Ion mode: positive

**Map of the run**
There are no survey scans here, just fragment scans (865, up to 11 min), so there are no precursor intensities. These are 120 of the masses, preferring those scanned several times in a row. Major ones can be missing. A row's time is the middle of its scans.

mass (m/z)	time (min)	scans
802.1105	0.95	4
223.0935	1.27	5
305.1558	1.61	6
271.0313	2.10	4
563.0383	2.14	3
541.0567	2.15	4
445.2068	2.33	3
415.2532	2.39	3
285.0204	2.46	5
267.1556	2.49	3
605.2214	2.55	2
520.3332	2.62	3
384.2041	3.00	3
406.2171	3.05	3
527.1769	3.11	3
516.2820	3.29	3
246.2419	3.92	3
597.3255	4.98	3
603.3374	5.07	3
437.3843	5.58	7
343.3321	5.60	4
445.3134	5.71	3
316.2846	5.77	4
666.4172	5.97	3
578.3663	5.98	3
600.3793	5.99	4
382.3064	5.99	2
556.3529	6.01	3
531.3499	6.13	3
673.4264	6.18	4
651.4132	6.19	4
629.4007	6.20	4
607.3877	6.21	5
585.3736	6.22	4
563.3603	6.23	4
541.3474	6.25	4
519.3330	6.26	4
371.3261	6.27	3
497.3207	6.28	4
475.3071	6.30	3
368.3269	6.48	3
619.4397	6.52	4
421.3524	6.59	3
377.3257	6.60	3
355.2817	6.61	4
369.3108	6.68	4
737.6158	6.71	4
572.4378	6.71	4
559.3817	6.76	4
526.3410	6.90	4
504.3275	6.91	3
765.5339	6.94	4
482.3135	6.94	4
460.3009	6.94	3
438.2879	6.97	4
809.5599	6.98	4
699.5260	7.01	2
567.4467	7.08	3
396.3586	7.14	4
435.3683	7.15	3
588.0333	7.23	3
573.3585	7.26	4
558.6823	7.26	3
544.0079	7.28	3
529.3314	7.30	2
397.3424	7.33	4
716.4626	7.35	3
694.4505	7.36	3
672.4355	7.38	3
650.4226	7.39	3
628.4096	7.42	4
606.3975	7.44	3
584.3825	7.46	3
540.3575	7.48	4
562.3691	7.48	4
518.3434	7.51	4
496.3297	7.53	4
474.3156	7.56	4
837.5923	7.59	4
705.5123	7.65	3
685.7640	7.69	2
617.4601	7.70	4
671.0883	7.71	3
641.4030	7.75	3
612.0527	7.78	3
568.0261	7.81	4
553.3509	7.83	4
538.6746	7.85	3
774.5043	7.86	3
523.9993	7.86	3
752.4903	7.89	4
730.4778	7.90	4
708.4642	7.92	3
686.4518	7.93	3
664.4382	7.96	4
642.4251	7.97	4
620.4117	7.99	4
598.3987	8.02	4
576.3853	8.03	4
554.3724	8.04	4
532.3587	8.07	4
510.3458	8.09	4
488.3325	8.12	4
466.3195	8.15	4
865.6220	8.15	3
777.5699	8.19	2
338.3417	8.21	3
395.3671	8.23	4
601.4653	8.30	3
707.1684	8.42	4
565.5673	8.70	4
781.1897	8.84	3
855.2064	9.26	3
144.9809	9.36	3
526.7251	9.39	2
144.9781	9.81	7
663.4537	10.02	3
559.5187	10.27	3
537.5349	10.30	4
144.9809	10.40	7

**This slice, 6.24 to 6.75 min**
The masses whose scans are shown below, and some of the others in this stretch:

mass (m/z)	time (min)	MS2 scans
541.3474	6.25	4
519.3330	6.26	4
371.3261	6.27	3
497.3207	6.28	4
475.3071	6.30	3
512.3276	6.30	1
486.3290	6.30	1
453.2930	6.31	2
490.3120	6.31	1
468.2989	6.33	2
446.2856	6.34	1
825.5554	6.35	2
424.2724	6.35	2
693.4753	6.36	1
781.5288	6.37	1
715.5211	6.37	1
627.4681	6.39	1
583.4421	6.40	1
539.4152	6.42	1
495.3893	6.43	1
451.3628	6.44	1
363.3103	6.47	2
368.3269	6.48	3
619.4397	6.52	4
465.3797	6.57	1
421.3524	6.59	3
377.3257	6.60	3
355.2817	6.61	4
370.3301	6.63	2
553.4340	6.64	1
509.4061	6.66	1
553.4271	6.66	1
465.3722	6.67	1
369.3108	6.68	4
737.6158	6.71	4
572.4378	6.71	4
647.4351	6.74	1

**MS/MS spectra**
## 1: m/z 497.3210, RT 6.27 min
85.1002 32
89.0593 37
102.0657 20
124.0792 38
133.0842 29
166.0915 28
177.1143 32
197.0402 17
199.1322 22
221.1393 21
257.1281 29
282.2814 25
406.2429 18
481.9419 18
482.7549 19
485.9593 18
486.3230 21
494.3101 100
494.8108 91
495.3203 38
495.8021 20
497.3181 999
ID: By mass alone: 102.0657 C3H8N3O+, 89.0593 C4H9O2+.

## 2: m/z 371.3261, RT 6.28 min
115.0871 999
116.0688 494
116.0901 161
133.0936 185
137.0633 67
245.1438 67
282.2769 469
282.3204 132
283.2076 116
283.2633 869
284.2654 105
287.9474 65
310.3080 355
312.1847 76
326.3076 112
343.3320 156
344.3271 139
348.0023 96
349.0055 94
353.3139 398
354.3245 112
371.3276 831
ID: Best ion formula, uncertain: C21H43N2O3+. This scan alone may not settle the call.

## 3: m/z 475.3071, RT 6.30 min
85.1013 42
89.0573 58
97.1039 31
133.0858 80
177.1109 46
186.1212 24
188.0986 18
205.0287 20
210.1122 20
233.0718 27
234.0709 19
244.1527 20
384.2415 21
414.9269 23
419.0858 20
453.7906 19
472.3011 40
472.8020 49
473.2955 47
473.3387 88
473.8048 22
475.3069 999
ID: By mass alone: 133.0858 C6H13O3+, 85.1013 C6H13+.

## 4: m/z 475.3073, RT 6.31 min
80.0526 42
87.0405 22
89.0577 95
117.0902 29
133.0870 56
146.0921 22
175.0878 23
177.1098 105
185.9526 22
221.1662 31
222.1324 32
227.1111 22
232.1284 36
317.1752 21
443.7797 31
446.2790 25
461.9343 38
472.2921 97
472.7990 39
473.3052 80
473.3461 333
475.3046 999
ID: By mass alone: 146.0921 C5H12N3O2+.

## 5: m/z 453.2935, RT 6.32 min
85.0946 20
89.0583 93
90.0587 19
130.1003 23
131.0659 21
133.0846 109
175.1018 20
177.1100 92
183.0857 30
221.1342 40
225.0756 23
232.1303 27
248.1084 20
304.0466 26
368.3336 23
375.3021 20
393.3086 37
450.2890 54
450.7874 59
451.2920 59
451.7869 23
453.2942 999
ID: No annotation.

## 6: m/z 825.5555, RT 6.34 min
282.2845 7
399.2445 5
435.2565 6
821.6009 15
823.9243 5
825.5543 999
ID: Best ion formula, uncertain: C40H82NaO15+. This ion alone may not settle the call.

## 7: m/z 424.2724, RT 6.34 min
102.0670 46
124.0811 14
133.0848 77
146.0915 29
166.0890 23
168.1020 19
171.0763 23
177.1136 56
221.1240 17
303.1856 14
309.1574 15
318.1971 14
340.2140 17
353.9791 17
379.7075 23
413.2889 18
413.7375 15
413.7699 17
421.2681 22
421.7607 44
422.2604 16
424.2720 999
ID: By mass alone: 171.0763 C7H11N2O3+, 168.1020 C9H14NO2+, 146.0915 C5H12N3O2+.

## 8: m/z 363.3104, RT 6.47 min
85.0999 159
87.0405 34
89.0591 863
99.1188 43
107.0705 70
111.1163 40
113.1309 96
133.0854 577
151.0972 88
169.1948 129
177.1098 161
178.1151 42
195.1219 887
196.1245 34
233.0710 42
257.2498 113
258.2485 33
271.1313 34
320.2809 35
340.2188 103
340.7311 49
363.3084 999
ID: Tentatively 3,6,9,12-Tetraoxatetracosan-1-ol, CCCCCCCCCCCCOCCOCCOCCOCCO or a related isomer (C20H42O5, [M+H]+).
Structure candidates for C20H42O5 [M+H]+, most likely first:
3,6,9,12-Tetraoxatetracosan-1-ol, CCCCCCCCCCCCOCCOCCOCCOCCO (40%)
other (60%)
Annotated peaks:
m/z 107.0705 C4H11O3+
m/z 111.1163 C8H15+
m/z 151.0972 C6H15O4+
m/z 169.1948 C12H25+
m/z 195.1219 C8H19O5+
m/z 363.3084 C20H43O5+ (precursor)

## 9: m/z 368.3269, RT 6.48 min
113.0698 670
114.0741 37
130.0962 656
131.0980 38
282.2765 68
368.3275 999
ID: Best ion formula, uncertain: C21H42N3O2+. This ion alone may not settle the call.

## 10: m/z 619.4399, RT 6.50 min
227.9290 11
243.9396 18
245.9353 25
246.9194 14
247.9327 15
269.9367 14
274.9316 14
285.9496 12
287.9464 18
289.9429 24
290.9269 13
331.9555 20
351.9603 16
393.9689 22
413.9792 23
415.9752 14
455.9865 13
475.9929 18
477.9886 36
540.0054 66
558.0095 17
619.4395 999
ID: Best ion formula, uncertain: C31H64NaO10+. This ion alone may not settle the call.

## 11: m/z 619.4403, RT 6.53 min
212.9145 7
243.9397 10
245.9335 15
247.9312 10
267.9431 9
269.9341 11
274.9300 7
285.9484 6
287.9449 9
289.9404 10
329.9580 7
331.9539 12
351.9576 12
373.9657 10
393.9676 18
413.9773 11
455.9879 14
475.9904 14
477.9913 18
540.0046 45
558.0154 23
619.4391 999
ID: Best ion formula, uncertain: C31H64NaO10+. This ion alone may not settle the call.

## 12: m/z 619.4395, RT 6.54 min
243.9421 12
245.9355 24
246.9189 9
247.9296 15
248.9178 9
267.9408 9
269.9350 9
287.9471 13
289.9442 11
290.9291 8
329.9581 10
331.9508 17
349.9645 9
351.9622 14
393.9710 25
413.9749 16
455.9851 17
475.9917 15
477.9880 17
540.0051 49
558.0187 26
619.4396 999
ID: Best ion formula, uncertain: C31H64NaO10+. This ion alone may not settle the call.

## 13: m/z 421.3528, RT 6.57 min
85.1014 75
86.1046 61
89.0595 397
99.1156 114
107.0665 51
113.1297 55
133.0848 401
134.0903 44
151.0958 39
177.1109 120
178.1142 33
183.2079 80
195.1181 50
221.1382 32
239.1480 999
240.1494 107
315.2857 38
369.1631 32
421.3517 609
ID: C23H49O6+; most likely C23H48O6 as [M+H]+. No structure assigned. This scan alone may not settle the call.
Structure candidates for C23H48O6 [M+H]+, most likely first:
2-[2-[2-[2-(2-tridecoxyethoxy)ethoxy]ethoxy]ethoxy]ethanol, CCCCCCCCCCCCCOCCOCCOCCOCCOCCO (34%)
CCCCCCCOCCOCCOCCOCCOCCOCCCCCC (3%)
CCCCCCCCOCCOCCOCCOCCOCCOCCCCC (3%)
CCCCCCCCC(CCCC)OCCOCCOCCOCCOCCO (3%)
other (57%)
Annotated peaks:
m/z 85.1014 C6H13+
m/z 239.1480 C10H23O6+
m/z 421.3517 C23H49O6+ (precursor)

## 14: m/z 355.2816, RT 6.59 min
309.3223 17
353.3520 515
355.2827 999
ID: The ion is C19H40NaO4+. This ion alone may not settle the call.

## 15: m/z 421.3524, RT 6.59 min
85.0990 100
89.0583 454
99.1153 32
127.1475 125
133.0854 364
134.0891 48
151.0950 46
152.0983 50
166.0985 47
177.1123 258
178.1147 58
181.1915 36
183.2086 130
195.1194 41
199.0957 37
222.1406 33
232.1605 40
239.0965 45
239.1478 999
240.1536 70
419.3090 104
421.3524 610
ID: C23H49O6+; most likely C23H48O6 as [M+H]+. No structure assigned. This scan alone may not settle the call.
Structure candidates for C23H48O6 [M+H]+, most likely first:
2-[2-[2-[2-(2-tridecoxyethoxy)ethoxy]ethoxy]ethoxy]ethanol, CCCCCCCCCCCCCOCCOCCOCCOCCOCCO (34%)
CCCCCCCOCCOCCOCCOCCOCCOCCCCCC (3%)
CCCCCCCCOCCOCCOCCOCCOCCOCCCCC (3%)
CCCCCCCCC(CCCC)OCCOCCOCCOCCOCCO (3%)
other (57%)
Annotated peaks:
m/z 127.1475 C9H19+
m/z 239.1478 C10H23O6+
m/z 421.3524 C23H49O6+ (precursor)

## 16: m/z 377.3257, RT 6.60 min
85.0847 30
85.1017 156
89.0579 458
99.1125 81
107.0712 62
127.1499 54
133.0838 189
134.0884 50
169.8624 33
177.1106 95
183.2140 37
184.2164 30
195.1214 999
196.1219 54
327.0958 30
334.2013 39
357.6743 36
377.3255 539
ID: C21H45O5+; most likely C21H44O5 as [M+H]+. No structure assigned. This scan alone may not settle the call.
Structure candidates for C21H44O5 [M+H]+, most likely first:
2-[2-[2-(2-tridecoxyethoxy)ethoxy]ethoxy]ethanol, CCCCCCCCCCCCCOCCOCCOCCOCCO (28%)
1-[2-[2-[2-(2-pentoxyethoxy)ethoxy]ethoxy]ethoxy]octane, CCCCCCCCOCCOCCOCCOCCOCCCCC (3%)
1-[2-[2-[2-(2-hexoxyethoxy)ethoxy]ethoxy]ethoxy]heptane, CCCCCCCOCCOCCOCCOCCOCCCCCC (3%)
other (66%)
Annotated peaks:
m/z 85.1017 C6H13+
m/z 195.1214 C8H19O5+
m/z 377.3255 C21H45O5+ (precursor)

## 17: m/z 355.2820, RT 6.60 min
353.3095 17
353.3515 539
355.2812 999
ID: The ion is C19H40NaO4+. This ion alone may not settle the call.

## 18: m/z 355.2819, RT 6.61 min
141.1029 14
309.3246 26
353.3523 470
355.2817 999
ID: The ion is C19H40NaO4+. This ion alone may not settle the call.

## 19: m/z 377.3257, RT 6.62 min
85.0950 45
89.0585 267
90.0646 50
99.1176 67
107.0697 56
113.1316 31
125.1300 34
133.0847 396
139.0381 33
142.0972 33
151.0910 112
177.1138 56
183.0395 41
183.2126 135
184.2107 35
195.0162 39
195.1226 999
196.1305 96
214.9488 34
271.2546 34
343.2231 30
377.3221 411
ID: C21H45O5+; most likely C21H44O5 as [M+H]+. No structure assigned. This scan alone may not settle the call.
Structure candidates for C21H44O5 [M+H]+, most likely first:
2-[2-[2-(2-tridecoxyethoxy)ethoxy]ethoxy]ethanol, CCCCCCCCCCCCCOCCOCCOCCOCCO (28%)
1-[2-[2-[2-(2-pentoxyethoxy)ethoxy]ethoxy]ethoxy]octane, CCCCCCCCOCCOCCOCCOCCOCCCCC (3%)
1-[2-[2-[2-(2-hexoxyethoxy)ethoxy]ethoxy]ethoxy]heptane, CCCCCCCOCCOCCOCCOCCOCCCCCC (3%)
other (66%)
Annotated peaks:
m/z 99.1176 C7H15+
m/z 107.0697 C4H11O3+
m/z 195.1226 C8H19O5+
m/z 377.3221 C21H45O5+ (precursor)

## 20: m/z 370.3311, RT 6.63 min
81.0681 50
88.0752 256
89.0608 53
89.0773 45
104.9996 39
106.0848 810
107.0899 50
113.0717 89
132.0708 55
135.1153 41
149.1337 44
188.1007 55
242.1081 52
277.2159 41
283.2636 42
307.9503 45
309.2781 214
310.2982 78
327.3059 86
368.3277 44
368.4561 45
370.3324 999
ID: The ion is C22H44NO3+.

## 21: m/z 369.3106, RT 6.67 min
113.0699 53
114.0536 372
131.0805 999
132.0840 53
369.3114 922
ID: The ion is C21H41N2O3+. This scan alone may not settle the call.
Structure candidates for C21H40N2O3 [M+H]+, most likely first:
N-[3-(oxaldehydoylamino)propyl]hexadecanamide, CCCCCCCCCCCCCCCC(=O)NCCCNC(=O)C=O (15%)
other (85%)
Annotated peaks:
m/z 113.0699 C5H9N2O+
m/z 131.0805 C5H11N2O2+
m/z 369.3114 C21H41N2O3+ (precursor)

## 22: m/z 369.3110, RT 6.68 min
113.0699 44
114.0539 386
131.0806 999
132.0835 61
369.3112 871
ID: The ion is C21H41N2O3+. This scan alone may not settle the call.
Structure candidates for C21H40N2O3 [M+H]+, most likely first:
N-[3-(oxaldehydoylamino)propyl]hexadecanamide, CCCCCCCCCCCCCCCC(=O)NCCCNC(=O)C=O (15%)
other (85%)
Annotated peaks:
m/z 113.0699 C5H9N2O+
m/z 114.0539 C5H8NO2+
m/z 131.0806 C5H11N2O2+
m/z 369.3112 C21H41N2O3+ (precursor)

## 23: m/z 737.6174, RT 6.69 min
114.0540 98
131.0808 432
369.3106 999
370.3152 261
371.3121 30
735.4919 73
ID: Best ion formula, uncertain: C42H81N4O6+.
Annotated peaks:
m/z 114.0540 C5H8NO2+
m/z 131.0808 C5H11N2O2+
m/z 369.3106 C21H41N2O3+

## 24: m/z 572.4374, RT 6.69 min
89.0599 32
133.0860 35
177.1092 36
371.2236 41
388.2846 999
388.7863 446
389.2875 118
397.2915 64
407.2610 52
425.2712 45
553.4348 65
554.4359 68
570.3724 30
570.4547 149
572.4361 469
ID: Best ion formula, uncertain: C28H62NO10+. The call may need more than this one scan. Some main peaks are unassigned, so the spectrum may be mixed.

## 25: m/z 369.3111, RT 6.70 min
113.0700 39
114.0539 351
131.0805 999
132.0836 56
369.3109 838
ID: The ion is C21H41N2O3+. This scan alone may not settle the call.
Structure candidates for C21H40N2O3 [M+H]+, most likely first:
N-[3-(oxaldehydoylamino)propyl]hexadecanamide, CCCCCCCCCCCCCCCC(=O)NCCCNC(=O)C=O (15%)
other (85%)
Annotated peaks:
m/z 114.0539 C5H8NO2+
m/z 131.0805 C5H11N2O2+
m/z 369.3109 C21H41N2O3+ (precursor)

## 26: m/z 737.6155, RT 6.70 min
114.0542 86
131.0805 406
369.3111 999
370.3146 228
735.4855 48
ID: Best ion formula, uncertain: C42H81N4O6+.
Annotated peaks:
m/z 114.0542 C5H8NO2+
m/z 131.0805 C5H11N2O2+
m/z 369.3111 C21H41N2O3+

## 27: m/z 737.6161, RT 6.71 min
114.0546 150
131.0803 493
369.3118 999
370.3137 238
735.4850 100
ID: Best ion formula, uncertain: C42H81N4O6+. This ion alone may not settle the call.
Annotated peaks:
m/z 114.0546 C5H8NO2+
m/z 131.0803 C5H11N2O2+
m/z 369.3118 C21H41N2O3+

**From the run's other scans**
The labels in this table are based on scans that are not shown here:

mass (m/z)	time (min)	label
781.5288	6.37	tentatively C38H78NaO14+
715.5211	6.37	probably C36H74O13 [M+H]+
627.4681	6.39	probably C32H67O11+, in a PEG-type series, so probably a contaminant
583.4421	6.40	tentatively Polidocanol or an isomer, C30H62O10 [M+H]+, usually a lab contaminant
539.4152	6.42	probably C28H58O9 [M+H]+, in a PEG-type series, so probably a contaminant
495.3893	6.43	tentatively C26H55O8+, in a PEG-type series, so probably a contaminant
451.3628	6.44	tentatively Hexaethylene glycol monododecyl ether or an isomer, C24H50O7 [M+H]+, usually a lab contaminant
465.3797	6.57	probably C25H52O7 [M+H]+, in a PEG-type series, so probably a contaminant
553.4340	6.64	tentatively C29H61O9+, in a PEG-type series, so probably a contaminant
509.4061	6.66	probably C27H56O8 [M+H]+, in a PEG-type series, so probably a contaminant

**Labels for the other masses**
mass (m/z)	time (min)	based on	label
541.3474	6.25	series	probably an ethoxylated polymer, one of a series with steps of C2H4O
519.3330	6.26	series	probably an ethoxylated polymer, one of a series with steps of C2H4O
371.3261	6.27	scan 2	tentatively C21H43N2O3+
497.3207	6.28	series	probably an ethoxylated polymer, one of a series with steps of C2H4O
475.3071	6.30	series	probably an ethoxylated polymer, one of a series with steps of C2H4O
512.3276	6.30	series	probably an ethoxylated polymer, one of a series with steps of C2H4O
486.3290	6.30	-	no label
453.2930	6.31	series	probably an ethoxylated polymer, one of a series with steps of C2H4O
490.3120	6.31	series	probably an ethoxylated polymer, one of a series with steps of C2H4O
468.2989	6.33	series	probably an ethoxylated polymer, one of a series with steps of C2H4O
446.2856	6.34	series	probably an ethoxylated polymer, one of a series with steps of C2H4O
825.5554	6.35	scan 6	tentatively C40H82NaO15+
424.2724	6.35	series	probably an ethoxylated polymer, one of a series with steps of C2H4O
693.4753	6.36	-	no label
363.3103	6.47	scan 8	tentatively 3,6,9,12-Tetraoxatetracosan-1-ol or an isomer, C20H42O5 [M+H]+, usually a lab contaminant
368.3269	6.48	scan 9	tentatively C21H42N3O2+
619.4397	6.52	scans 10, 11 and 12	tentatively C31H64NaO10+
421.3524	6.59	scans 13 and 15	probably C23H48O6 [M+H]+, in a PEG-type series, so probably a contaminant
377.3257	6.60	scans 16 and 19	probably C21H44O5 [M+H]+, in a PEG-type series, so probably a contaminant
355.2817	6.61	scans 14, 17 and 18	probably C19H40NaO4+
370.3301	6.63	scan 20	probably C22H44NO3+
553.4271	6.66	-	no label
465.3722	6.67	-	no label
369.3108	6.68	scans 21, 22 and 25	probably C21H41N2O3+
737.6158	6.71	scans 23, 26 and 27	tentatively C42H81N4O6+
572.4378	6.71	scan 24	tentatively C28H62NO10+ (the spectrum may be mixed)
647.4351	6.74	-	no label